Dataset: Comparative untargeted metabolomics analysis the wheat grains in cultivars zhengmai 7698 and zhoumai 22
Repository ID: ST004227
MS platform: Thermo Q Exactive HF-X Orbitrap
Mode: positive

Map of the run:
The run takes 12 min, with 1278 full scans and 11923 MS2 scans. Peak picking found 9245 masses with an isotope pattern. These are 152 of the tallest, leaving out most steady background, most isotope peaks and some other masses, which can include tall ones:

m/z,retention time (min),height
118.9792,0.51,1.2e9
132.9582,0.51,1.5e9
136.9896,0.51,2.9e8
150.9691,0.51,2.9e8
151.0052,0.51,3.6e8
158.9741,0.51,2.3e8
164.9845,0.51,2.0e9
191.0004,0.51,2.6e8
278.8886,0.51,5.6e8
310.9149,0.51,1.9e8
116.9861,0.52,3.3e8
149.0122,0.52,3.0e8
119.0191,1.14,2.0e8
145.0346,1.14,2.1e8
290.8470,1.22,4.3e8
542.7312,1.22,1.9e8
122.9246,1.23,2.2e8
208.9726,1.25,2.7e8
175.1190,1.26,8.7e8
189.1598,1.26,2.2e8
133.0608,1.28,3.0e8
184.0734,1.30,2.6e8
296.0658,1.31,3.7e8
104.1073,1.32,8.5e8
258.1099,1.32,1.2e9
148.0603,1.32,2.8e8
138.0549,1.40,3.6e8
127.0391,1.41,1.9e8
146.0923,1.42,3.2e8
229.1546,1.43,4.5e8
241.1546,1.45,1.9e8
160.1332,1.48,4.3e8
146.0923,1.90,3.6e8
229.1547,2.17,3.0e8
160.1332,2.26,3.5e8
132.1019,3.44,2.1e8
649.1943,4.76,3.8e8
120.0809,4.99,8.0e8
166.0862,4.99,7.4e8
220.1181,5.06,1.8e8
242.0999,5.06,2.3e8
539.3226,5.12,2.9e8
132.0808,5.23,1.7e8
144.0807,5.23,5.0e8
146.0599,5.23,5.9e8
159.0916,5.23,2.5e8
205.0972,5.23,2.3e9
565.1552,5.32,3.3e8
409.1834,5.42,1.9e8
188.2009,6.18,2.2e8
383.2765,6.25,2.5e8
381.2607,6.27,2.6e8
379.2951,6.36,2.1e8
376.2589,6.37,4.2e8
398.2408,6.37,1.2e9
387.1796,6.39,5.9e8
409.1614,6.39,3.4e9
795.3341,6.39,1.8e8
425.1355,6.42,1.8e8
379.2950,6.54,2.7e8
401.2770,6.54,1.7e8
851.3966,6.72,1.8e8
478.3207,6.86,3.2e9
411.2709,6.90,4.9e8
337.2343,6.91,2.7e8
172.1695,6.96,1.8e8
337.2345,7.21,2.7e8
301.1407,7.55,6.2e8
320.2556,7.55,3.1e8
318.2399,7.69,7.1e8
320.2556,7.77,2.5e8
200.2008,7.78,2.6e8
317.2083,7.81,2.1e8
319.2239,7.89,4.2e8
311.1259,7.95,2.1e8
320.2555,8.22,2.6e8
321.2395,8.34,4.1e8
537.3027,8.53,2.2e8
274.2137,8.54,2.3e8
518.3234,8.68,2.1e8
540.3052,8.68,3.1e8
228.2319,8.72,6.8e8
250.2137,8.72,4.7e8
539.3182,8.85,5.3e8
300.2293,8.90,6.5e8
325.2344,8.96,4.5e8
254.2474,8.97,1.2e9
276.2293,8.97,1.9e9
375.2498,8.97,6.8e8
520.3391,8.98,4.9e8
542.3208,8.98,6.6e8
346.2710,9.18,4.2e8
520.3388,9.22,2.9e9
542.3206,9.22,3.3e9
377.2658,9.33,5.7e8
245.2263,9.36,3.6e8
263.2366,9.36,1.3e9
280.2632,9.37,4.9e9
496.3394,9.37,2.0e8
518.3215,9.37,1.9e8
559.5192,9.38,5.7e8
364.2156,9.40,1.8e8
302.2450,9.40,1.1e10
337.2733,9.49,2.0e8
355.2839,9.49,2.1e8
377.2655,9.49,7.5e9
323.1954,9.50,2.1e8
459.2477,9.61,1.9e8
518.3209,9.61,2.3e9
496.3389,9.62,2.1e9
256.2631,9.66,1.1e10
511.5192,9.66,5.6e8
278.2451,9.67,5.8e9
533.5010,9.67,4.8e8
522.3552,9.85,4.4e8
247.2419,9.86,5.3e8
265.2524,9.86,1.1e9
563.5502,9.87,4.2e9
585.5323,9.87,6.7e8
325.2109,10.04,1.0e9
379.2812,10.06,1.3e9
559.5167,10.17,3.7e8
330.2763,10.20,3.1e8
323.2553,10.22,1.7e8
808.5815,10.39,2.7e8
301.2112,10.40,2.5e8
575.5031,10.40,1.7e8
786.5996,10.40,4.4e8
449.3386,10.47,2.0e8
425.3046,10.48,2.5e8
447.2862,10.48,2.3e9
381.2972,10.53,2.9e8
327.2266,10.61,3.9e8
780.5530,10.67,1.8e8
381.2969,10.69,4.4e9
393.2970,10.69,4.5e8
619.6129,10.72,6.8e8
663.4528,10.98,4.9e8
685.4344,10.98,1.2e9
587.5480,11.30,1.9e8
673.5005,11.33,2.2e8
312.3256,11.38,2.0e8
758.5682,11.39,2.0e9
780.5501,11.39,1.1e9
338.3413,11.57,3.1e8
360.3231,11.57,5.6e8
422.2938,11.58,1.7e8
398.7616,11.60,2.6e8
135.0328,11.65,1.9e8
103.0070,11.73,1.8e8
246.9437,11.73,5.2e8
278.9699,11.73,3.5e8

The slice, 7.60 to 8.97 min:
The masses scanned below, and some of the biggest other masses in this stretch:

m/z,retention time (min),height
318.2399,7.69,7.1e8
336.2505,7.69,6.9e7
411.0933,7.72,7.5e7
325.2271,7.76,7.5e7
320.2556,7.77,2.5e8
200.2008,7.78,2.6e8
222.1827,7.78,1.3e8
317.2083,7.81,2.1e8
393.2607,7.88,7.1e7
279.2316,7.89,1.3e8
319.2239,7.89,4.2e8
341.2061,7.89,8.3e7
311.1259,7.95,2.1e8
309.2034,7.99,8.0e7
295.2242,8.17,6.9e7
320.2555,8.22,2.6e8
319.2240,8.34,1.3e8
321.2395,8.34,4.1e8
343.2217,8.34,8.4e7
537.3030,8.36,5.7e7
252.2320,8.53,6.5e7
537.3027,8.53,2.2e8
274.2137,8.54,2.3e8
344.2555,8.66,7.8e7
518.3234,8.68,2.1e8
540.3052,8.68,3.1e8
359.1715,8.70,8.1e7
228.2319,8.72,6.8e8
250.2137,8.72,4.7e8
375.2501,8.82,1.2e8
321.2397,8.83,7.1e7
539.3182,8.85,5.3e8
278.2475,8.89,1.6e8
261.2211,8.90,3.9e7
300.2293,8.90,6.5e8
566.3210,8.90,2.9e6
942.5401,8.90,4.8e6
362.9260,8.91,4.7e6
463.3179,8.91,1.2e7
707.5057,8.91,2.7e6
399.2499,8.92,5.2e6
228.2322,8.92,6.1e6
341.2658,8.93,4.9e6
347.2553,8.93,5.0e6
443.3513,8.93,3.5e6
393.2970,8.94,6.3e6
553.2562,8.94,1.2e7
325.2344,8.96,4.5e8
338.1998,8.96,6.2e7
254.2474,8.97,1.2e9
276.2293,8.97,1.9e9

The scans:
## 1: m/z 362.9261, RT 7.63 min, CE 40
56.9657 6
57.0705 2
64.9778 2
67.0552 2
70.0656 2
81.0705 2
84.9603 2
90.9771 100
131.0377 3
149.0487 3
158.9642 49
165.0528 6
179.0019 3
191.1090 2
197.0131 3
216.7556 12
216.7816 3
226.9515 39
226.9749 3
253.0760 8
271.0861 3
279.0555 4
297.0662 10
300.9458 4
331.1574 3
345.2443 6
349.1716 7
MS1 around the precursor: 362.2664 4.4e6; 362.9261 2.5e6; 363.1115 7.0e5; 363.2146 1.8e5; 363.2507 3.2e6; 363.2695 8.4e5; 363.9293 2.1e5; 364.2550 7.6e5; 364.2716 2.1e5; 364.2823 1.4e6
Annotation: Likely salt cluster ion. The spectrum may be mixed.

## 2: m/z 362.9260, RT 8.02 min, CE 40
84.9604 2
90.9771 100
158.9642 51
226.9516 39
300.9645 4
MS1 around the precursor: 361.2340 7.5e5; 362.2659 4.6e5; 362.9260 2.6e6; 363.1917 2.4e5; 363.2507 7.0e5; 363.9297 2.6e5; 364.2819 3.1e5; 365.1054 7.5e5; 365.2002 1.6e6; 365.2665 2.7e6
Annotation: Likely salt cluster ion.

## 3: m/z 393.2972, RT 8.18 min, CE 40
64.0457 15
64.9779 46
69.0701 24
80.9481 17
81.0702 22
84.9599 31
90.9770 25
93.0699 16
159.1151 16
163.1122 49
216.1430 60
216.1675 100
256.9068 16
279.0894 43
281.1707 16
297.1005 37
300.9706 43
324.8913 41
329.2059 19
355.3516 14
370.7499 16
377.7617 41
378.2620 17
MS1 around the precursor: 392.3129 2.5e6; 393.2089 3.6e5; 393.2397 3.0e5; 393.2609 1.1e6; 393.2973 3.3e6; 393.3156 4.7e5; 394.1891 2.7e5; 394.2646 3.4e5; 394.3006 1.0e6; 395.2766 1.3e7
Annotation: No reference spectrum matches. No confident formula. By mass alone: 163.1122 C11H15O+, 93.0699 C7H9+, 81.0702 C6H9+, 69.0701 C5H9+.

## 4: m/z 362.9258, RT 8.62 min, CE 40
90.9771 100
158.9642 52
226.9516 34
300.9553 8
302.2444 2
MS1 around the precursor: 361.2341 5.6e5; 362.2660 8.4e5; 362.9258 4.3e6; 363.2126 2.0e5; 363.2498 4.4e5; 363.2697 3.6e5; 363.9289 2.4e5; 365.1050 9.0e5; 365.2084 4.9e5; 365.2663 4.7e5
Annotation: Likely salt cluster ion.

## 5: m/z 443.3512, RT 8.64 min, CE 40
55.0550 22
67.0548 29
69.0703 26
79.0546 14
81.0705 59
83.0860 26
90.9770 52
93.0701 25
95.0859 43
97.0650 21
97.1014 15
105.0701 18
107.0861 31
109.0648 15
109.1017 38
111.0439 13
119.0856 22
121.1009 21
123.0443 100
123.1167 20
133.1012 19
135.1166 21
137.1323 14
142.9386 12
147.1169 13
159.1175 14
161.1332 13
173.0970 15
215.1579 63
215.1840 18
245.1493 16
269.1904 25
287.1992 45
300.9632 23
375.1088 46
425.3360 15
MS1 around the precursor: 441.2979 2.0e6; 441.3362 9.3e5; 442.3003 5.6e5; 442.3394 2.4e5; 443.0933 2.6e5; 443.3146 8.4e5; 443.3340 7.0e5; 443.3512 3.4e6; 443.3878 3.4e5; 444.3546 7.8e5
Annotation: Ion C29H47O3+, likely [M+H]+ of C29H46O3; structure open.
Peaks: m/z 269.1904 C19H25O+ | m/z 173.0970 C12H13O+ | m/z 161.1332 C12H17+ | m/z 159.1175 C12H15+ | m/z 147.1169 C11H15+ | m/z 137.1323 C10H17+ | m/z 135.1166 C10H15+ | m/z 133.1012 C10H13+ | m/z 123.1167 C9H15+ | m/z 123.0443 C7H7O2+ | m/z 121.1009 C9H13+ | m/z 119.0856 C9H11+ | m/z 111.0439 C6H7O2+ | m/z 109.1017 C8H13+ | m/z 109.0648 C7H9O+ | m/z 107.0861 C8H11+ | m/z 105.0701 C8H9+ | m/z 97.1014 C7H13+ | m/z 97.0650 C6H9O+ | m/z 95.0859 C7H11+ | m/z 93.0701 C7H9+ | m/z 83.0860 C6H11+ | m/z 81.0705 C6H9+ | m/z 79.0546 C6H7+ | m/z 69.0703 C5H9+ | m/z 67.0548 C5H7+ | m/z 55.0550 C4H7+

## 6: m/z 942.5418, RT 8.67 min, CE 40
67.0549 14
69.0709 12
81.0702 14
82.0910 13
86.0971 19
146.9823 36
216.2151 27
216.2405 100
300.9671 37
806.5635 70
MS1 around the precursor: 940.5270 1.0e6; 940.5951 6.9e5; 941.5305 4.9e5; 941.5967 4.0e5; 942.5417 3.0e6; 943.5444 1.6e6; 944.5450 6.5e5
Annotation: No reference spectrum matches. No confident formula. By mass alone: 86.0971 C5H12N+, 81.0702 C6H9+, 67.0549 C5H7+.

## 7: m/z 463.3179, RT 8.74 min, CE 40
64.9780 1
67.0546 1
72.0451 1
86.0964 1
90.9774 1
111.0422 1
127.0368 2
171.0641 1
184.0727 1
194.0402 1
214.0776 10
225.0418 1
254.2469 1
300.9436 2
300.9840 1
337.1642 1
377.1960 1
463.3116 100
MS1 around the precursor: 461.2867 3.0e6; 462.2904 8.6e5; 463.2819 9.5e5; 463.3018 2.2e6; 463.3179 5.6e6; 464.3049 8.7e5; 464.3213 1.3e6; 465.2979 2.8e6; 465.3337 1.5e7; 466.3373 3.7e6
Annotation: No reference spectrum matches. No confident formula. By mass alone: 86.0964 C5H12N+, 72.0451 C3H6NO+, 67.0546 C5H7+.

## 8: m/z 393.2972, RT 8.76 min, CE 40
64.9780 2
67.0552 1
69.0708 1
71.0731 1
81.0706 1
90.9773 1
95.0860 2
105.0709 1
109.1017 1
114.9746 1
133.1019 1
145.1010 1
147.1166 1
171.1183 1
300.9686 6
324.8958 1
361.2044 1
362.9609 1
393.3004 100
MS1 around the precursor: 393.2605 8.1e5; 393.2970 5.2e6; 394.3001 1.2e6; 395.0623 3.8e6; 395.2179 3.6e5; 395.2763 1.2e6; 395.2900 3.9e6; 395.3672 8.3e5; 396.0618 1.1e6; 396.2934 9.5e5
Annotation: Best ion formula, uncertain: C22H42NaO4+. This spectrum alone may not be enough to confirm it.

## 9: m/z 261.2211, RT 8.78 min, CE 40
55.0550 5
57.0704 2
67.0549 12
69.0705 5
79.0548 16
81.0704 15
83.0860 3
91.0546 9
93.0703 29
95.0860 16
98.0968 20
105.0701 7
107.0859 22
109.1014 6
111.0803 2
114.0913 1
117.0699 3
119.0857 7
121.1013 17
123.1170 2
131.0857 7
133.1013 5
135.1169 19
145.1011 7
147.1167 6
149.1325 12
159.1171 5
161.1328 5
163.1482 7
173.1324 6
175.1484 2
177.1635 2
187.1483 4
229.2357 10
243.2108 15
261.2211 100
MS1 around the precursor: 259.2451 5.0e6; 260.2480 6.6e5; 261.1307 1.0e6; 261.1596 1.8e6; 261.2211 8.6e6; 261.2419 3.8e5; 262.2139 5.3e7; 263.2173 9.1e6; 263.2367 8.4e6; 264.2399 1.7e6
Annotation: Composition C18H29O+; not identified further.
Peaks: m/z 261.2211 precursor | m/z 243.2108 C18H27+ (loss of H2O) | m/z 187.1483 C14H19+ (loss of C4H10O) | m/z 177.1635 C13H21+ (loss of C5H8O) | m/z 175.1484 C13H19+ (loss of C5H10O) | m/z 173.1324 C13H17+ (loss of C5H12O) | m/z 163.1482 C12H19+ (loss of C6H10O) | m/z 161.1328 C12H17+ | m/z 159.1171 C12H15+ | m/z 149.1325 C11H17+ | m/z 147.1167 C11H15+ | m/z 145.1011 C11H13+ | m/z 135.1169 C10H15+ | m/z 133.1013 C10H13+ | m/z 131.0857 C10H11+ | m/z 123.1170 C9H15+ | m/z 121.1013 C9H13+ | m/z 119.0857 C9H11+ | m/z 117.0699 C9H9+ | m/z 111.0803 C7H11O+ | m/z 109.1014 C8H13+ | m/z 107.0859 C8H11+ | m/z 105.0701 C8H9+ | m/z 95.0860 C7H11+ | m/z 93.0703 C7H9+ | m/z 91.0546 C7H7+ | m/z 83.0860 C6H11+ | m/z 81.0704 C6H9+ | m/z 79.0548 C6H7+ | m/z 69.0705 C5H9+ | m/z 67.0549 C5H7+ | m/z 57.0704 C4H9+ | m/z 55.0550 C4H7+

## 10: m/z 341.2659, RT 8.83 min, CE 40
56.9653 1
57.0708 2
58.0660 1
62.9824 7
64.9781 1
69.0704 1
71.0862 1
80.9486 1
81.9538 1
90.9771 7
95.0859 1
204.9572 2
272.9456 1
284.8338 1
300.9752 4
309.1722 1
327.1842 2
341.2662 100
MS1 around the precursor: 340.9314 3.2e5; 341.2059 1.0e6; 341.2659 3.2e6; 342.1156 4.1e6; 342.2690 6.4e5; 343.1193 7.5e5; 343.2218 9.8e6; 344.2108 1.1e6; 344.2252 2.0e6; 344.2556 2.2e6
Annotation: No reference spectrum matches. No confident formula. By mass alone: 95.0859 C7H11+, 71.0862 C5H11+, 69.0704 C5H9+, 58.0660 C3H8N+, 57.0708 C4H9+.

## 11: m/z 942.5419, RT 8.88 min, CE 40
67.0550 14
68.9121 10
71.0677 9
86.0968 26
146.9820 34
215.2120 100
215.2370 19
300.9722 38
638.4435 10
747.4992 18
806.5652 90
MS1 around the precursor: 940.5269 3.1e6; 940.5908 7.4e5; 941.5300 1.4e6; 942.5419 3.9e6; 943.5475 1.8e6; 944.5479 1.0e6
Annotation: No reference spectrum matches. No confident formula. By mass alone: 86.0968 C5H12N+, 67.0550 C5H7+.

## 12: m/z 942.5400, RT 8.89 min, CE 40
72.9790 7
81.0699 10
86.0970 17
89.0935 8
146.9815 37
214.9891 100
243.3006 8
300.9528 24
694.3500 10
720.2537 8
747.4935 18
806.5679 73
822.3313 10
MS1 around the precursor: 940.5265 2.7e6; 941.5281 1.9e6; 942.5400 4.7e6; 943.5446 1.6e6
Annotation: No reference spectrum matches. No confident formula. By mass alone: 86.0970 C5H12N+, 81.0699 C6H9+.

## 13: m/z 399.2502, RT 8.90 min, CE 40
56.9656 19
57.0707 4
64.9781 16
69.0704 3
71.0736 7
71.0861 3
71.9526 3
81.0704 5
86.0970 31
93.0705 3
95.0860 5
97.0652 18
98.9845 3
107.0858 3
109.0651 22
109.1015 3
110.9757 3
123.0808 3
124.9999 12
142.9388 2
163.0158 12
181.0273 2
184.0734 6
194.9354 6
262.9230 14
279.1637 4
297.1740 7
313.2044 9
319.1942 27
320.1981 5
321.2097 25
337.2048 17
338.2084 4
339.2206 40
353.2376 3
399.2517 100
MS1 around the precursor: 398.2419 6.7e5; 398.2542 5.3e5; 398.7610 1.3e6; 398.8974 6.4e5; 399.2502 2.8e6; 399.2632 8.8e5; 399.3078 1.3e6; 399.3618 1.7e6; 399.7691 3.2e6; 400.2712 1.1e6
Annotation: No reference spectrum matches. No confident formula. By mass alone: 123.0808 C8H11O+, 109.1015 C8H13+, 109.0651 C7H9O+, 107.0858 C8H11+, 97.0652 C6H9O+, 95.0860 C7H11+, 93.0705 C7H9+, 86.0970 C5H12N+, 81.0704 C6H9+, 71.0861 C5H11+, 69.0704 C5H9+, 57.0707 C4H9+. The spectrum may be mixed.

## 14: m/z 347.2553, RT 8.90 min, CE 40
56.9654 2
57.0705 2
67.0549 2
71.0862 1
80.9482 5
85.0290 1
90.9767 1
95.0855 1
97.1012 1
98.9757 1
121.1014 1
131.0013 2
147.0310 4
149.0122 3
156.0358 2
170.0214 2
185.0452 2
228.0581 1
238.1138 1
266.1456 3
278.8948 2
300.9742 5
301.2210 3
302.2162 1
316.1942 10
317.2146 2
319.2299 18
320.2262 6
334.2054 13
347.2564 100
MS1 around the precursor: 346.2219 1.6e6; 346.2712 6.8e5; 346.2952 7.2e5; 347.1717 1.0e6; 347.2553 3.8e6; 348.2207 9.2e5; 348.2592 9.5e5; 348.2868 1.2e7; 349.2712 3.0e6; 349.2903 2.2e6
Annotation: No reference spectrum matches. No confident formula. By mass alone: 121.1014 C9H13+, 97.1012 C7H13+, 95.0855 C7H11+, 85.0290 C4H5O2+, 71.0862 C5H11+, 67.0549 C5H7+, 57.0705 C4H9+.

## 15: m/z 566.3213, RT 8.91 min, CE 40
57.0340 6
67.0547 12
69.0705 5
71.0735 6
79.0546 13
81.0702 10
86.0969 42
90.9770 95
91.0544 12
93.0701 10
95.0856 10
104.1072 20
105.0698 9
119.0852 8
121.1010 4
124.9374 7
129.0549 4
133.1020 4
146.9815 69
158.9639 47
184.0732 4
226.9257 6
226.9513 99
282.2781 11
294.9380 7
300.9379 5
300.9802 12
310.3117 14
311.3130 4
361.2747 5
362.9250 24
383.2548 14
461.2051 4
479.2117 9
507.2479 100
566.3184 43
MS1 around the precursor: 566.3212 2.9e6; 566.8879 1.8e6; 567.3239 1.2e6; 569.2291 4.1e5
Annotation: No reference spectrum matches. No confident formula. Losses from the precursor: C3H9N to 507.2479. By mass alone: 119.0852 C9H11+, 105.0698 C8H9+, 104.1072 C5H14NO+, 95.0856 C7H11+, 93.0701 C7H9+, 91.0544 C7H7+, 86.0969 C5H12N+, 81.0702 C6H9+, 79.0546 C6H7+, 69.0705 C5H9+, 67.0547 C5H7+, 57.0340 C3H5O+.

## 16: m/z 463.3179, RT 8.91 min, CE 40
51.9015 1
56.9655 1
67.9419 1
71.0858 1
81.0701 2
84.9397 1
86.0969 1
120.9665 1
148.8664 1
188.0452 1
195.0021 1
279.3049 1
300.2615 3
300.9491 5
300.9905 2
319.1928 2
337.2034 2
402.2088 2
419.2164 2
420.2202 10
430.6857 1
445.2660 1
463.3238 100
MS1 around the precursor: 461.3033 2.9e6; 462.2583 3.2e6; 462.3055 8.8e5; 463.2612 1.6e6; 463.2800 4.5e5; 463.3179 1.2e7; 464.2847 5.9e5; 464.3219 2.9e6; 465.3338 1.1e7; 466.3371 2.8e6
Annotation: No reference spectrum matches. No confident formula. By mass alone: 86.0969 C5H12N+, 81.0701 C6H9+, 71.0858 C5H11+.

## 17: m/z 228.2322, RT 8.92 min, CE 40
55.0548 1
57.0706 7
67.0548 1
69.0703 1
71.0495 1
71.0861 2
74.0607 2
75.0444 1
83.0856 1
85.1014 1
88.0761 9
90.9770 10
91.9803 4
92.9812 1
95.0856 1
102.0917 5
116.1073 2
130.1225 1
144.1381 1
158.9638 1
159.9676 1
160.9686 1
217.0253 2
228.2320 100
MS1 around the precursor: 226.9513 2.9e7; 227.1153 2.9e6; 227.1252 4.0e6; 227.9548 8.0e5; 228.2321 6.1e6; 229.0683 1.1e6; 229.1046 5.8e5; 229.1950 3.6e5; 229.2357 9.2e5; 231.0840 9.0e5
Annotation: Composition C14H30NO+; not identified further.
Peaks: m/z 228.2320 precursor | m/z 144.1381 C8H18NO+ (loss of C6H12) | m/z 130.1225 C7H16NO+ (loss of C7H14) | m/z 116.1073 C6H14NO+ | m/z 102.0917 C5H12NO+ | m/z 95.0856 C7H11+ | m/z 88.0761 C4H10NO+ | m/z 85.1014 C6H13+ | m/z 83.0856 C6H11+ | m/z 74.0607 C3H8NO+ | m/z 71.0861 C5H11+ | m/z 71.0495 C4H7O+ | m/z 69.0703 C5H9+ | m/z 67.0548 C5H7+ | m/z 57.0706 C4H9+ | m/z 55.0548 C4H7+

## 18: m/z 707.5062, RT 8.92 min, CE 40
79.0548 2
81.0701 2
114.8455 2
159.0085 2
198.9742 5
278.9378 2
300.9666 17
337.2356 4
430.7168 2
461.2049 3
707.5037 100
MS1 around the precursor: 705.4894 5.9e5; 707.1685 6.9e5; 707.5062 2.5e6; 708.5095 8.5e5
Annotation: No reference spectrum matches. No confident formula. By mass alone: 81.0701 C6H9+, 79.0548 C6H7+.

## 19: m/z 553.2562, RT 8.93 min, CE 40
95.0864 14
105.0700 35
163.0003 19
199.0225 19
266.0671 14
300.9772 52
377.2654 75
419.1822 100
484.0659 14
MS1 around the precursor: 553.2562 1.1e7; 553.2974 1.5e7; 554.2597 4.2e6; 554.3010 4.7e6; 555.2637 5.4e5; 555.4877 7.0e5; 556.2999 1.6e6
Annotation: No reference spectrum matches. No confident formula. By mass alone: 105.0700 C8H9+, 95.0864 C7H11+. The spectrum may be mixed.

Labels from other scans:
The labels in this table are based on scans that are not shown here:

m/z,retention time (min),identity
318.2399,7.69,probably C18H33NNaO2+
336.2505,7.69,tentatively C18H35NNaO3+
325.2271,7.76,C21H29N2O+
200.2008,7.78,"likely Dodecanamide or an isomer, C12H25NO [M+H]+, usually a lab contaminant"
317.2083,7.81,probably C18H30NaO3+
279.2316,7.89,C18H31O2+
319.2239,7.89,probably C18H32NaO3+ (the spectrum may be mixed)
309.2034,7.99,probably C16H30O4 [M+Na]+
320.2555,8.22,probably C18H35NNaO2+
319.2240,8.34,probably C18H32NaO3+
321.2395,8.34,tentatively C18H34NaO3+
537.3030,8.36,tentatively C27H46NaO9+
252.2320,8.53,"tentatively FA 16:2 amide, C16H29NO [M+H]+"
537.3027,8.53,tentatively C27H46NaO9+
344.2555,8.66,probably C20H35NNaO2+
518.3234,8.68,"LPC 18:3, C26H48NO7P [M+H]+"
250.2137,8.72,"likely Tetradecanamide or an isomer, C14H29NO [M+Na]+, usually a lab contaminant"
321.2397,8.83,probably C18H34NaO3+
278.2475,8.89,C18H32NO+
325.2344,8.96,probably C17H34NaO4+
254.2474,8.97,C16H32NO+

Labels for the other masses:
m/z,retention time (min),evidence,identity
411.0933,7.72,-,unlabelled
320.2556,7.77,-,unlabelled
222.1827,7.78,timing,"probably [M+Na]+ of the molecule that gives 200.2008 (likely Dodecanamide or an isomer), usually a lab contaminant"
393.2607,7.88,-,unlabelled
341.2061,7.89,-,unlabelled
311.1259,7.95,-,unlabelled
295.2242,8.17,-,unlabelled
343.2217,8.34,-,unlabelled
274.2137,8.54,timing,probably [M+Na]+ of the molecule that gives 252.2320 (tentatively FA 16:2 amide)
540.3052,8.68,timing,probably [M+Na]+ of the molecule that gives 518.3234 (LPC 18:3)
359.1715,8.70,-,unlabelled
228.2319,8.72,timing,"probably [M+H]+ of the molecule that gives 250.2137 (likely Tetradecanamide or an isomer), usually a lab contaminant"
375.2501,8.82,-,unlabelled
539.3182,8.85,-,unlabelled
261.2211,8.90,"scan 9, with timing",probably [M+H-NH3]+ of the molecule that gives 278.2475 (C18H31NO)
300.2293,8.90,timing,probably [M+Na]+ of the molecule that gives 278.2475 (C18H31NO)
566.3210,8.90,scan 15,unlabelled
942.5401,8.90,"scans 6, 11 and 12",unlabelled
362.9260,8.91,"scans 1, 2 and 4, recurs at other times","probably a salt cluster ion (perhaps background, or a peak's tail)"
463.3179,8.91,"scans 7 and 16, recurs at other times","unlabelled (perhaps background, or a peak's tail)"
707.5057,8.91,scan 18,unlabelled
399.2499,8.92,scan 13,unlabelled
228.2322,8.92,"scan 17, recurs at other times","C14H30NO+ (perhaps background, or a peak's tail)"
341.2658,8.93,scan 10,unlabelled
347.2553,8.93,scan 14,unlabelled
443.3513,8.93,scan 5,probably C29H46O3 [M+H]+
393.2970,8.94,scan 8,tentatively C22H42NaO4+
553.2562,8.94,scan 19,unlabelled
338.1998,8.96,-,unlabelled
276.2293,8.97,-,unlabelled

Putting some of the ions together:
- At 7.78 min, 2 masses probably come from one molecule, likely Dodecanamide or an isomer (C12H25NO), usually a lab contaminant: 200.2008 [M+H]+ and 222.1827 [M+Na]+.
- At 8.53 min, 2 masses probably come from one molecule, tentatively FA 16:2 amide (C16H29NO): 252.2320 [M+H]+ and 274.2137 [M+Na]+.
- At 8.68 min, 2 masses probably come from one molecule, LPC 18:3 (C26H48NO7P): 518.3234 [M+H]+ and 540.3052 [M+Na]+.
- At 8.72 min, 2 masses probably come from one molecule, likely Tetradecanamide or an isomer (C14H29NO), usually a lab contaminant: 250.2137 [M+Na]+ and 228.2319 [M+H]+.
- At 8.89 min, 3 masses probably come from one molecule, C18H31NO: 278.2475 [M+H]+, 300.2293 [M+Na]+ and 261.2211 [M+H-NH3]+.